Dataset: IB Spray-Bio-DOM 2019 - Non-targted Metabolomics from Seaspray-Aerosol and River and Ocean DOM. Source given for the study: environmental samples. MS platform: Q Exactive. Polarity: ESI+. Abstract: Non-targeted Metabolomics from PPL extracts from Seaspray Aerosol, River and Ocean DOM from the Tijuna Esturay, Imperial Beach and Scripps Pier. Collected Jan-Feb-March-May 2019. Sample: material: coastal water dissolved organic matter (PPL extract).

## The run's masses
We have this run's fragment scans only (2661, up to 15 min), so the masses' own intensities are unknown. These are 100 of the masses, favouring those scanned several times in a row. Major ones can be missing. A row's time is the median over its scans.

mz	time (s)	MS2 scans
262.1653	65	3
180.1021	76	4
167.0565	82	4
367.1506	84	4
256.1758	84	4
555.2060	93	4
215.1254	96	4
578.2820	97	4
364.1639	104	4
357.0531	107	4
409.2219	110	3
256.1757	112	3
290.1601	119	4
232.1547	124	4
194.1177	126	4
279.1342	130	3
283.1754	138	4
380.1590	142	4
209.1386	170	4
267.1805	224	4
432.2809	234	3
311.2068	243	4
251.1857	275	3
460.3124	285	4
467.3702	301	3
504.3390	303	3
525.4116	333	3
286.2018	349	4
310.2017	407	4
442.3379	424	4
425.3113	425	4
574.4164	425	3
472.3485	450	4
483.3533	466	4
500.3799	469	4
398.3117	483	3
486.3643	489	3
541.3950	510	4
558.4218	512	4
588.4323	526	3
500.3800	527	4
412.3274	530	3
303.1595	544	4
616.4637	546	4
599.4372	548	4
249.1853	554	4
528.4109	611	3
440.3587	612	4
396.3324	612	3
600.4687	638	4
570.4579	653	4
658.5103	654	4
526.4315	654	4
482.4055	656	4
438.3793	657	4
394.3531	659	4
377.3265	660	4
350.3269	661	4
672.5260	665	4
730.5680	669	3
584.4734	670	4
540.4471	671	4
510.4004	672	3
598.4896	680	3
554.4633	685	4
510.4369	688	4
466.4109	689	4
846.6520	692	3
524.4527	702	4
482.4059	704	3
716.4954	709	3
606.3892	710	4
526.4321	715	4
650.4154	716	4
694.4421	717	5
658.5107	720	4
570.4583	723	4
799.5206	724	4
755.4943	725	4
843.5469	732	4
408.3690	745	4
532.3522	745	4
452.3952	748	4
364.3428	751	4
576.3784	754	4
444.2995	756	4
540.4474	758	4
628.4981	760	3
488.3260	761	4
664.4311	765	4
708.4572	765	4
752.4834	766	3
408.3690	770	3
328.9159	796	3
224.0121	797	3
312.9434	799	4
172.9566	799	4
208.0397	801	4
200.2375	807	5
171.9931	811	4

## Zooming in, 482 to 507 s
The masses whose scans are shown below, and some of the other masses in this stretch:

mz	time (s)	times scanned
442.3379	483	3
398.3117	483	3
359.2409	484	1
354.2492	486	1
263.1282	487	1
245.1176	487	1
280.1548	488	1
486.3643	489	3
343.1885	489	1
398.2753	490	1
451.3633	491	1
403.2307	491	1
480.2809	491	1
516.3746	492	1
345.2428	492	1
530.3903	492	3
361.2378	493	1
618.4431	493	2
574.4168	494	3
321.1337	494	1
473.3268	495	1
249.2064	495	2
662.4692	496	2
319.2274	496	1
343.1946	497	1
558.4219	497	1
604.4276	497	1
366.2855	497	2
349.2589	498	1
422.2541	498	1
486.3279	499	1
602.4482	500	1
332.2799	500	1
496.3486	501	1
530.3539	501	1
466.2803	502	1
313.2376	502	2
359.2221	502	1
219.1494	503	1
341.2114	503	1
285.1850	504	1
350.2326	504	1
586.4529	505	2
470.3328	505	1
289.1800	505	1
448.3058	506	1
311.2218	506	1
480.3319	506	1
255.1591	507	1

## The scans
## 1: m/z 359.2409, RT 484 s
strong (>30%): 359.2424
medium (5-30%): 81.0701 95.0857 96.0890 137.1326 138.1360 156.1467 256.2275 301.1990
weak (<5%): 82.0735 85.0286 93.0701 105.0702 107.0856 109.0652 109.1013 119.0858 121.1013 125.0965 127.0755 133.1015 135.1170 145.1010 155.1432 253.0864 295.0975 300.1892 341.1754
Ion C17H36NaO6+, likely [M+Na]+ of C17H36O6; structure open. This ion alone may not settle the call. Confidence 0.91.
Peak assignments: m/z 81.0701 C6H9+; m/z 85.0286 C4H5O2+; m/z 93.0701 C7H9+; m/z 95.0857 C7H11+; m/z 105.0702 C8H9+; m/z 107.0856 C8H11+; m/z 109.0652 C7H9O+; m/z 109.1013 C8H13+; m/z 119.0858 C9H11+; m/z 121.1013 C9H13+; m/z 125.0965 C8H13O+; m/z 127.0755 C7H11O2+; m/z 135.1170 C10H15+; m/z 137.1326 C10H17+; m/z 145.1010 C11H13+; m/z 155.1432 C10H19O+; m/z 301.1990 C14H30NaO5+ (C3H6O lost); m/z 359.2424 C17H36NaO6+ precursor

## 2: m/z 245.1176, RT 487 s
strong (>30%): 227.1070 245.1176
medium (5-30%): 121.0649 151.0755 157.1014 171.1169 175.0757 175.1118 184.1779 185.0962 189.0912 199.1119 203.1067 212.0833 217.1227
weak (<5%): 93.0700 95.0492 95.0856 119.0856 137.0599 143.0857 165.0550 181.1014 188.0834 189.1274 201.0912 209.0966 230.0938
Ion formula C15H17O3+; adduct and structure open. Confidence 1.00.
Peak assignments: m/z 93.0700 C7H9+ (C8H8O3 lost); m/z 95.0492 C6H7O+ (C9H10O2 lost); m/z 95.0856 C7H11+ (C8H6O3 lost); m/z 119.0856 C9H11+ (C6H6O3 lost); m/z 121.0649 C8H9O+ (C7H8O2 lost); m/z 137.0599 C8H9O2+ (C7H8O lost); m/z 143.0857 C11H11+ (C4H6O3 lost); m/z 151.0755 C9H11O2+ (C6H6O lost); m/z 157.1014 C12H13+ (C3H4O3 lost); m/z 165.0550 C9H9O3+ (C6H8 lost); m/z 171.1169 C13H15+ (C2H2O3 lost); m/z 175.0757 C11H11O2+ (C4H6O lost); m/z 175.1118 C12H15O+ (C3H2O2 lost); m/z 181.1014 C14H13+ (CH2O2 + H2O lost); m/z 185.0962 C13H13O+ (C2H4O2 lost); m/z 189.0912 C12H13O2+ (C3H4O lost); m/z 189.1274 C13H17O+ (C2O2 lost); m/z 199.1119 C14H15O+ (CH2O2 lost); m/z 201.0912 C13H13O2+ (C2H4O lost); m/z 203.1067 C13H15O2+ (C2H2O lost); m/z 209.0966 C15H13O+ (2 H2O lost); m/z 212.0833 C14H12O2+•; m/z 217.1227 C14H17O2+ (CO lost); m/z 227.1070 C15H15O2+ (H2O lost); m/z 245.1176 C15H17O3+ precursor

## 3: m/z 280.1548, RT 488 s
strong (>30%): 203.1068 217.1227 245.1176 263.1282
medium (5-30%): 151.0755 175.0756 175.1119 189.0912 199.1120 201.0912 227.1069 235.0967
Ion C15H22NO4+, likely [M+NH4]+ of C15H18O4; structure open. Confidence 0.99.
Peak assignments: m/z 151.0755 C9H11O2+ (C6H11NO2 lost); m/z 175.0756 C11H11O2+ (C4H11NO2 lost); m/z 175.1119 C12H15O+ (C3H7NO3 lost); m/z 189.0912 C12H13O2+ (C3H9NO2 lost); m/z 199.1120 C14H15O+; m/z 201.0912 C13H13O2+; m/z 203.1068 C13H15O2+ (C2H7NO2 lost); m/z 217.1227 C14H17O2+ (CH5NO2 lost); m/z 227.1069 C15H15O2+ (2 H2O + NH3 lost); m/z 235.0967 C13H15O4+ (C2H7N lost); m/z 245.1176 C15H17O3+ (H2O + NH3 lost); m/z 263.1282 C15H19O4+ (NH3 lost)

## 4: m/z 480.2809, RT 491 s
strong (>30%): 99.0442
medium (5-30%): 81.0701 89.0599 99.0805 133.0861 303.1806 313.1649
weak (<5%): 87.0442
Ion C22H42NO10+, likely [M+NH4]+ of C22H38O10; structure open. Confidence 0.95.
Peak assignments: m/z 81.0701 C6H9+; m/z 87.0442 C4H7O2+; m/z 89.0599 C4H9O2+; m/z 99.0442 C5H7O2+; m/z 99.0805 C6H11O+; m/z 303.1806 C15H27O6+ (C7H15NO4 lost)

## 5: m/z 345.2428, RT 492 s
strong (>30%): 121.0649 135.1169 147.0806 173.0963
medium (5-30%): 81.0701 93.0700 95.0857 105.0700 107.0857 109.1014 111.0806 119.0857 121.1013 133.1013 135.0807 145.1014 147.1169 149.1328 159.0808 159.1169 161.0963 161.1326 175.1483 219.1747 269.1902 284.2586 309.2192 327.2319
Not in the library, but it fragments like Boldenone (CC12C=CC(=O)C=C1CCC1C2CCC2(C)C(O)CCC12) offset by +58.0419 = +C3H6O. 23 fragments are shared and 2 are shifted. So [M+H]+ of C22H32O3. Treat the relationship as a lead only.
Peak assignments: m/z 81.0701 C6H9+; m/z 93.0700 C7H9+; m/z 95.0857 C7H11+; m/z 105.0700 C8H9+; m/z 107.0857 C8H11+; m/z 109.1014 C8H13+; m/z 119.0857 C9H11+; m/z 121.0649 C8H9O+; m/z 121.1013 C9H13+; m/z 135.0807 C9H11O+; m/z 135.1169 C10H15+; m/z 147.0806 C10H11O+ (C12H22O2 lost); m/z 147.1169 C11H15+ (C11H18O3 lost); m/z 149.1328 C11H17+ (C11H16O3 lost); m/z 159.0808 C11H11O+ (C11H22O2 lost); m/z 161.0963 C11H13O+ (C11H20O2 lost); m/z 161.1326 C12H17+ (C10H16O3 lost); m/z 173.0963 C12H13O+ (C10H20O2 lost); m/z 219.1747 C15H23O+ (C7H10O2 lost); m/z 269.1902 C19H25O+ (C3H8O2 lost); m/z 327.2319 C22H31O2+ (H2O lost)

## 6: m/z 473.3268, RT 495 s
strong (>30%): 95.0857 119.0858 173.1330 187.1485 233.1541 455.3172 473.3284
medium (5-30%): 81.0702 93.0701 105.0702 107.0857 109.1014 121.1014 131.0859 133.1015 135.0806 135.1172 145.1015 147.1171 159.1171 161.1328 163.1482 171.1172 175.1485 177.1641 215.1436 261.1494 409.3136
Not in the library, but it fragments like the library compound (C=C(C)C1CCC2(C(=O)O)CCC3(C)C(CCC4C5(C)CCC(=O)C(C)(C)C5C(O)CC43C)C12) offset by +1.9793 = +O -CH2. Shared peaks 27, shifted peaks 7. Ion C29H45O5+, neutral C29H44O5. The scaffold is a hypothesis.
Peak assignments: m/z 81.0702 C6H9+; m/z 93.0701 C7H9+; m/z 95.0857 C7H11+; m/z 105.0702 C8H9+; m/z 107.0857 C8H11+; m/z 109.1014 C8H13+; m/z 119.0858 C9H11+; m/z 121.1014 C9H13+; m/z 131.0859 C10H11+; m/z 135.0806 C9H11O+; m/z 135.1172 C10H15+; m/z 145.1015 C11H13+; m/z 147.1171 C11H15+; m/z 159.1171 C12H15+; m/z 161.1328 C12H17+; m/z 163.1482 C12H19+; m/z 171.1172 C13H15+; m/z 173.1330 C13H17+; m/z 175.1485 C13H19+; m/z 177.1641 C13H21+; m/z 187.1485 C14H19+; m/z 215.1436 C15H19O+; m/z 233.1541 C15H21O2+; m/z 455.3172 C29H43O4+ (H2O lost); m/z 473.3284 C29H45O5+ precursor

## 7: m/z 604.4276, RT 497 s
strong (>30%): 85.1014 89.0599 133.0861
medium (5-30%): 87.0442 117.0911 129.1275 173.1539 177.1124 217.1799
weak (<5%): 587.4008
Ion C28H62NO12+, likely [M+NH4]+ of C28H58O12; structure open. Confidence 0.99.
Possible structures for C28H58O12 [M+NH4]+ (probability): CCCCCCOCCOCCOCCOCCOCCOCCOCCOCCOCCOCCOCCO (49%); CCC(C)CCOCCOCCOCCOCCOCCOCCOCCOCCOCCOCCOCCO (in silico) (4%); something else (47%)
Peak assignments: m/z 85.1014 C6H13+; m/z 87.0442 C4H7O2+; m/z 89.0599 C4H9O2+; m/z 117.0911 C6H13O2+; m/z 129.1275 C8H17O+; m/z 173.1539 C10H21O2+; m/z 177.1124 C8H17O4+; m/z 217.1799 C12H25O3+; m/z 587.4008 C28H59O12+ (NH3 lost)

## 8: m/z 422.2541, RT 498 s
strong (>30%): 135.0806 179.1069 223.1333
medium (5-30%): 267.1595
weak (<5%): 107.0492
Ion formula C23H36NO6+; adduct and structure open. Confidence 1.00.
Peak assignments: m/z 107.0492 C7H7O+; m/z 135.0806 C9H11O+; m/z 179.1069 C11H15O2+; m/z 223.1333 C13H19O3+ (C10H17NO3 lost); m/z 267.1595 C15H23O4+ (C8H13NO2 lost)

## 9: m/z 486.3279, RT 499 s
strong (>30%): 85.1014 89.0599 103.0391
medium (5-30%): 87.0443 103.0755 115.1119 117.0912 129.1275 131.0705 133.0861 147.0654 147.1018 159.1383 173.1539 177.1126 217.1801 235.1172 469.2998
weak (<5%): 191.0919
Ion C22H48NO10+, likely [M+NH4]+ of C22H44O10; structure open. Confidence 1.00. Class: Carboxylic acids and derivatives.
Possible structures for C22H44O10 [M+NH4]+ (probability): CCCCCCOCCOCCOCCOCCOCCOCCOCCOCC(=O)O (45%); something else (55%)
Peak assignments: m/z 85.1014 C6H13+; m/z 87.0443 C4H7O2+; m/z 89.0599 C4H9O2+; m/z 103.0391 C4H7O3+; m/z 103.0755 C5H11O2+; m/z 115.1119 C7H15O+; m/z 117.0912 C6H13O2+; m/z 129.1275 C8H17O+; m/z 131.0705 C6H11O3+; m/z 147.0654 C6H11O4+; m/z 147.1018 C7H15O3+; m/z 159.1383 C9H19O2+; m/z 173.1539 C10H21O2+; m/z 177.1126 C8H17O4+; m/z 191.0919 C8H15O5+; m/z 217.1801 C12H25O3+; m/z 235.1172 C10H19O6+

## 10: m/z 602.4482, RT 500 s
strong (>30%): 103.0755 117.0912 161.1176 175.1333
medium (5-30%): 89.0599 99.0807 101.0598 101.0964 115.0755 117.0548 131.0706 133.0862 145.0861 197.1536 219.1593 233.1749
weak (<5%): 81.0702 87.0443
Ion C29H64NO11+, likely [M+NH4]+ of C29H60O11; structure open. Confidence 0.97.
Peak assignments: m/z 81.0702 C6H9+; m/z 87.0443 C4H7O2+; m/z 89.0599 C4H9O2+; m/z 99.0807 C6H11O+; m/z 101.0598 C5H9O2+; m/z 101.0964 C6H13O+; m/z 103.0755 C5H11O2+; m/z 115.0755 C6H11O2+; m/z 117.0548 C5H9O3+; m/z 117.0912 C6H13O2+; m/z 131.0706 C6H11O3+; m/z 145.0861 C7H13O3+; m/z 161.1176 C8H17O3+; m/z 175.1333 C9H19O3+; m/z 197.1536 C12H21O2+; m/z 219.1593 C11H23O4+; m/z 233.1749 C12H25O4+

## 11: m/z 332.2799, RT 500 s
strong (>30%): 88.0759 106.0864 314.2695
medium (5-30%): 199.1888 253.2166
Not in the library, but it fragments like 3-hydroxytetradecanoyl threonine (CCCCCCCCCCCC(O)CC(=O)NC(C(=O)O)C(C)O) offset by -13.9793 = +H2 -O. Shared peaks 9, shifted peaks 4. Likely C18H37NO4, observed as [M+H]+. The scaffold is a hypothesis.
Peak assignments: m/z 88.0759 C4H10NO+; m/z 106.0864 C4H12NO2+; m/z 314.2695 C18H36NO3+ (H2O lost)

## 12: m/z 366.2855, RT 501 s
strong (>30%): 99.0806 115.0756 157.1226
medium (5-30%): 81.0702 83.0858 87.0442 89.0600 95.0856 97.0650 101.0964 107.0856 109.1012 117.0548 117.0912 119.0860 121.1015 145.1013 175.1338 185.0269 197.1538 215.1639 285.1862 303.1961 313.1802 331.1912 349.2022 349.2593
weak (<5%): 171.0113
Ion C18H40NO6+, likely [M+NH4]+ of C18H36O6; structure open. Confidence 0.88.
Possible structures for C18H36O6 [M+NH4]+ (probability): CC1COC(C)COC(C)COC(C)COC(C)COC(C)CO1 (7%); 1,5,9,13,17,21-hexaoxacyclotetracosane, C1COCCCOCCCOCCCOCCCOCCCOC1 (4%); C=CCOCC(C)OCC(C)OCC(C)OCC(C)OCC(C)O (4%); something else (85%)
Peak assignments: m/z 81.0702 C6H9+; m/z 83.0858 C6H11+; m/z 87.0442 C4H7O2+; m/z 89.0600 C4H9O2+; m/z 95.0856 C7H11+; m/z 97.0650 C6H9O+; m/z 99.0806 C6H11O+; m/z 101.0964 C6H13O+; m/z 107.0856 C8H11+; m/z 109.1012 C8H13+; m/z 115.0756 C6H11O2+; m/z 117.0548 C5H9O3+; m/z 117.0912 C6H13O2+; m/z 119.0860 C9H11+; m/z 121.1015 C9H13+; m/z 145.1013 C11H13+; m/z 157.1226 C9H17O2+; m/z 175.1338 C9H19O3+ (C9H21NO3 lost); m/z 197.1538 C12H21O2+; m/z 349.2593 C18H37O6+ (NH3 lost)

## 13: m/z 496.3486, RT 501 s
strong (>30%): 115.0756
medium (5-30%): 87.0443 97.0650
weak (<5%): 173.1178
Ion C24H50NO9+, likely [M+NH4]+ of C24H46O9; structure open. Confidence 0.95.
Peak assignments: m/z 87.0443 C4H7O2+; m/z 97.0650 C6H9O+; m/z 115.0756 C6H11O2+; m/z 173.1178 C9H17O3+

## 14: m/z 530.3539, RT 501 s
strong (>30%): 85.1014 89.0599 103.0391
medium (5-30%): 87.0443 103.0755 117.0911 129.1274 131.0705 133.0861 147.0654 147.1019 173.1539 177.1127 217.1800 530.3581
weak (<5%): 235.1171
Ion C24H52NO11+, likely [M+NH4]+ of C24H48O11; structure open. Confidence 0.99.
Possible structures for C24H48O11 [M+NH4]+ (probability): CCCCCCOCCOCCOCCOCCOCCOCCOCCOCCOCC(=O)O (43%); something else (57%)
Peak assignments: m/z 85.1014 C6H13+; m/z 87.0443 C4H7O2+; m/z 89.0599 C4H9O2+; m/z 103.0391 C4H7O3+; m/z 103.0755 C5H11O2+; m/z 117.0911 C6H13O2+; m/z 129.1274 C8H17O+; m/z 131.0705 C6H11O3+; m/z 147.0654 C6H11O4+; m/z 147.1019 C7H15O3+; m/z 173.1539 C10H21O2+; m/z 177.1127 C8H17O4+; m/z 217.1800 C12H25O3+; m/z 235.1171 C10H19O6+; m/z 530.3581 C24H52NO11+ precursor

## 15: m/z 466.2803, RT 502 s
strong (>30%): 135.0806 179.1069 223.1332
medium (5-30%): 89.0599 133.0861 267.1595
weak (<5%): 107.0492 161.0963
Ion C25H40NO7+, likely [M+NH4]+ of C25H36O7; structure open. Confidence 0.99.
Possible structures for C25H36O7 [M+NH4]+ (probability): CC(C)(c1ccc(OCCOCCO)cc1)c1ccc(OCCOCCOCCO)cc1 (in silico) (21%); something else (79%)
Peak assignments: m/z 107.0492 C7H7O+; m/z 135.0806 C9H11O+; m/z 161.0963 C11H13O+; m/z 179.1069 C11H15O2+; m/z 223.1332 C13H19O3+; m/z 267.1595 C15H23O4+ (C10H17NO3 lost)

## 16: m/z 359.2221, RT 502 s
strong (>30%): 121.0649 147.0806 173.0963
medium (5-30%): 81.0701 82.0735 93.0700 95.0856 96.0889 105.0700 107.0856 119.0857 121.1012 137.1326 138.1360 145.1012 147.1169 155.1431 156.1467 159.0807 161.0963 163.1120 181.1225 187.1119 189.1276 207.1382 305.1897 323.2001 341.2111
Ion C22H31O4+, likely [M+H]+ of C22H30O4; structure open. Confidence 0.95.
Peak assignments: m/z 81.0701 C6H9+; m/z 93.0700 C7H9+; m/z 95.0856 C7H11+; m/z 105.0700 C8H9+; m/z 107.0856 C8H11+; m/z 119.0857 C9H11+; m/z 121.0649 C8H9O+; m/z 121.1012 C9H13+; m/z 137.1326 C10H17+; m/z 145.1012 C11H13+; m/z 147.0806 C10H11O+; m/z 147.1169 C11H15+; m/z 155.1431 C10H19O+; m/z 159.0807 C11H11O+; m/z 161.0963 C11H13O+ (C11H18O3 lost); m/z 163.1120 C11H15O+ (C11H16O3 lost); m/z 173.0963 C12H13O+ (C10H18O3 lost); m/z 181.1225 C11H17O2+ (C11H14O2 lost); m/z 187.1119 C13H15O+ (C9H16O3 lost); m/z 189.1276 C13H17O+ (C9H14O3 lost); m/z 207.1382 C13H19O2+ (C9H12O2 lost); m/z 305.1897 C22H25O+ (3 H2O lost); m/z 323.2001 C22H27O2+ (2 H2O lost); m/z 341.2111 C22H29O3+ (H2O lost)

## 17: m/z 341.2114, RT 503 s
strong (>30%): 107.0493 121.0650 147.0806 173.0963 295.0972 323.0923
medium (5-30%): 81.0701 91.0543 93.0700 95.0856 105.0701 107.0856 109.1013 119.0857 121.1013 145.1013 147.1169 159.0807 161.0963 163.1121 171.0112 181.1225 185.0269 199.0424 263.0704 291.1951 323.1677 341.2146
Comes out with scan 16, and the two masses fit one molecule, C22H30O4, as [M+H]+ there and [M+H-H2O]+ here. The ion is then C22H29O3+.
Possible structures for C22H28O3 [M+H]+ (probability): CC1CC2C3CCC4=CC(=O)C=CC4(C)C3=CCC2(C)C1C(=O)CO (7%); COc1ccc2c(c1)CCC1C2CCC2(C)C1CCC21CCC(=O)O1 (7%); COc1ccc2c(c1)CCC1C2CCC2(C)C1CC1CCC(=O)OC12 (3%); something else (83%)
Peak assignments: m/z 81.0701 C6H9+; m/z 91.0543 C7H7+; m/z 93.0700 C7H9+; m/z 95.0856 C7H11+; m/z 105.0701 C8H9+; m/z 107.0493 C7H7O+; m/z 107.0856 C8H11+; m/z 109.1013 C8H13+; m/z 119.0857 C9H11+; m/z 121.0650 C8H9O+; m/z 121.1013 C9H13+; m/z 145.1013 C11H13+ (C11H16O3 lost); m/z 147.0806 C10H11O+ (C12H18O2 lost); m/z 147.1169 C11H15+ (C11H14O3 lost); m/z 159.0807 C11H11O+ (C11H18O2 lost); m/z 161.0963 C11H13O+ (C11H16O2 lost); m/z 163.1121 C11H15O+ (C11H14O2 lost); m/z 173.0963 C12H13O+ (C10H16O2 lost); m/z 181.1225 C11H17O2+ (C11H12O lost); m/z 291.1951 C18H27O3+ (C4H2 lost); m/z 341.2146 C22H29O3+ precursor

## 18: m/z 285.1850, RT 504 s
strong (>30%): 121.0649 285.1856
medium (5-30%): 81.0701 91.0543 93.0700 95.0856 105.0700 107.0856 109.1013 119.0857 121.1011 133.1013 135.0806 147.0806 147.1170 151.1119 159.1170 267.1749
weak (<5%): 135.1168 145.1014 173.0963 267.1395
[M+H]+ of C19H24O2. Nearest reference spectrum Androsta-1,4-Dien-3,17-Dione, CC12C=CC(=O)C=C1CCC1C2CCC2(C)C(=O)CCC12; the fit is partial, so an isomer is as likely.
Peak assignments: m/z 81.0701 C6H9+; m/z 91.0543 C7H7+ (C12H18O2 lost); m/z 93.0700 C7H9+ (C12H16O2 lost); m/z 95.0856 C7H11+ (C12H14O2 lost); m/z 105.0700 C8H9+ (C11H16O2 lost); m/z 107.0856 C8H11+ (C11H14O2 lost); m/z 109.1013 C8H13+ (C11H12O2 lost); m/z 121.0649 C8H9O+ (C11H16O lost); m/z 135.0806 C9H11O+ (C10H14O lost); m/z 145.1014 C11H13+ (C8H12O2 lost); m/z 147.0806 C10H11O+ (C9H14O lost); m/z 147.1170 C11H15+ (C8H10O2 lost); m/z 151.1119 C10H15O+ (C9H10O lost); m/z 159.1170 C12H15+ (C7H10O2 lost); m/z 173.0963 C12H13O+ (C7H12O lost); m/z 267.1749 C19H23O+ (H2O lost); m/z 285.1856 C19H25O2+ precursor

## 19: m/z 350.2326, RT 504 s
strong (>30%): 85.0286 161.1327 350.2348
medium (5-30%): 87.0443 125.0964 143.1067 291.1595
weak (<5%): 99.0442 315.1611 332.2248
Ion formula C20H32NO4+; adduct and structure open. Confidence 1.00.
Peak assignments: m/z 85.0286 C4H5O2+; m/z 87.0443 C4H7O2+; m/z 99.0442 C5H7O2+; m/z 125.0964 C8H13O+; m/z 143.1067 C8H15O2+; m/z 161.1327 C12H17+ (C8H15NO4 lost); m/z 291.1595 C17H23O4+ (C3H9N lost); m/z 350.2348 C20H32NO4+ precursor

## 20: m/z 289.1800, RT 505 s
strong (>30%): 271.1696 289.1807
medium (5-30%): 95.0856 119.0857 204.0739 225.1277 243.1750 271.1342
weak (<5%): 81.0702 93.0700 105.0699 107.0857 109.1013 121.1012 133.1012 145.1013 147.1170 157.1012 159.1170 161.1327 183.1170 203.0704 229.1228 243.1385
Ion formula C18H25O3+; adduct and structure open. Confidence 0.99.
Peak assignments: m/z 81.0702 C6H9+; m/z 93.0700 C7H9+ (C11H16O3 lost); m/z 95.0856 C7H11+ (C11H14O3 lost); m/z 105.0699 C8H9+ (C10H16O3 lost); m/z 107.0857 C8H11+ (C10H14O3 lost); m/z 109.1013 C8H13+ (C10H12O3 lost); m/z 119.0857 C9H11+ (C9H14O3 lost); m/z 121.1012 C9H13+ (C9H12O3 lost); m/z 145.1013 C11H13+ (C7H12O3 lost); m/z 147.1170 C11H15+ (C7H10O3 lost); m/z 157.1012 C12H13+ (C6H12O3 lost); m/z 159.1170 C12H15+ (C6H10O3 lost); m/z 161.1327 C12H17+ (C6H8O3 lost); m/z 183.1170 C14H15+ (C4H10O3 lost); m/z 203.0704 C12H11O3+ (C6H14 lost); m/z 225.1277 C16H17O+; m/z 229.1228 C15H17O2+ (C3H8O lost); m/z 243.1385 C16H19O2+ (C2H6O lost); m/z 243.1750 C17H23O+ (CH2O2 lost); m/z 271.1696 C18H23O2+ (H2O lost); m/z 289.1807 C18H25O3+ precursor

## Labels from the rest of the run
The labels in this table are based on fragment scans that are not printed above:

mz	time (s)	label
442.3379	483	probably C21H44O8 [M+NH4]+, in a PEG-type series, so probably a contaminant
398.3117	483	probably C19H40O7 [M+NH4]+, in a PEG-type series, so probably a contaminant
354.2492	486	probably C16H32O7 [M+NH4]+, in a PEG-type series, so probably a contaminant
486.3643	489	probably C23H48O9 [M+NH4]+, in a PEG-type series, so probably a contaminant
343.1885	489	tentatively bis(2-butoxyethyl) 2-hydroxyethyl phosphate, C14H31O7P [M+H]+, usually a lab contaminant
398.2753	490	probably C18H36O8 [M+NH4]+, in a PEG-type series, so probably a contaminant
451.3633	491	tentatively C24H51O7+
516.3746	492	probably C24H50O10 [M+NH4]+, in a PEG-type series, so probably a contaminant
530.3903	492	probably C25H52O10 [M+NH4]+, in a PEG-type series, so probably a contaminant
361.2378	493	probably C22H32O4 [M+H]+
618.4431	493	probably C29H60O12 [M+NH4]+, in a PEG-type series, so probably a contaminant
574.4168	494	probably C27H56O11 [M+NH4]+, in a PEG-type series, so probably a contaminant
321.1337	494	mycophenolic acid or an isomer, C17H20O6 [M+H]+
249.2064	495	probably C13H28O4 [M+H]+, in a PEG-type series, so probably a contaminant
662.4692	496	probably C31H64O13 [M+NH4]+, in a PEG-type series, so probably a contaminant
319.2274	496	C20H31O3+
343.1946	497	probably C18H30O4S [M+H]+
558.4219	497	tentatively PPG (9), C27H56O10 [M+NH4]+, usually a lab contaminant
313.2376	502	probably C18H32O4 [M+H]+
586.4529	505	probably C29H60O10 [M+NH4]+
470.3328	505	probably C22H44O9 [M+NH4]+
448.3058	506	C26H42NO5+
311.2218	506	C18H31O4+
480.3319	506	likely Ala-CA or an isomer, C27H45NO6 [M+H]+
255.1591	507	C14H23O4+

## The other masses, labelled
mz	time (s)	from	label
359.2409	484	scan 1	probably C17H36O6 [M+Na]+
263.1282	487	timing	probably [M+H]+ of the molecule that gives 280.1548 (C15H18O4)
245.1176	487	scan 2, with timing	probably [M+H-H2O]+ of the molecule that gives 280.1548 (C15H18O4)
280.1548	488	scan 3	probably C15H18O4 [M+NH4]+
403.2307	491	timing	probably [M+Na]+ of the molecule that gives 398.2753 (C18H36O8), in a PEG-type series, so probably a contaminant
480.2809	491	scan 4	probably C22H38O10 [M+NH4]+
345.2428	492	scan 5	probably C22H32O3 [M+H]+
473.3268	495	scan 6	C29H45O5+
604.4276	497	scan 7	probably C28H58O12 [M+NH4]+, in a PEG-type series, so probably a contaminant
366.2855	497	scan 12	probably C18H36O6 [M+NH4]+
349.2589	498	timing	probably [M+H]+ of the molecule that gives 366.2855 (C18H36O6)
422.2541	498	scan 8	C23H36NO6+
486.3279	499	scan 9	probably C22H44O10 [M+NH4]+, in a PEG-type series, so probably a contaminant
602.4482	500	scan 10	probably C29H60O11 [M+NH4]+
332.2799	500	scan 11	probably C18H37NO4 [M+H]+
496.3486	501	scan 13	probably C24H46O9 [M+NH4]+
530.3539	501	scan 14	probably C24H48O11 [M+NH4]+, in a PEG-type series, so probably a contaminant
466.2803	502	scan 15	probably C25H36O7 [M+NH4]+
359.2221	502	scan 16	probably C22H30O4 [M+H]+
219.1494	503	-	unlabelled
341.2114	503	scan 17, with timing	probably [M+H-H2O]+ of the molecule that gives 359.2221 (C22H30O4)
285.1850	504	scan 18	tentatively Androsta-1,4-Dien-3,17-Dione or an isomer, C19H24O2 [M+H]+
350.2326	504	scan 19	C20H32NO4+
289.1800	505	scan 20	C18H25O3+

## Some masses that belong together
- At 488 s, 3 masses probably come from one molecule, C15H18O4: 280.1548 [M+NH4]+, 263.1282 [M+H]+ and 245.1176 [M+H-H2O]+.
- At 490 s, 2 masses probably come from one molecule, C18H36O8, in a PEG-type series, so probably a contaminant: 398.2753 [M+NH4]+ and 403.2307 [M+Na]+.
- At 497 s, 2 masses probably come from one molecule, C18H36O6: 366.2855 [M+NH4]+ and 349.2589 [M+H]+.
- At 502 s, 2 masses probably come from one molecule, C22H30O4: 359.2221 [M+H]+ and 341.2114 [M+H-H2O]+.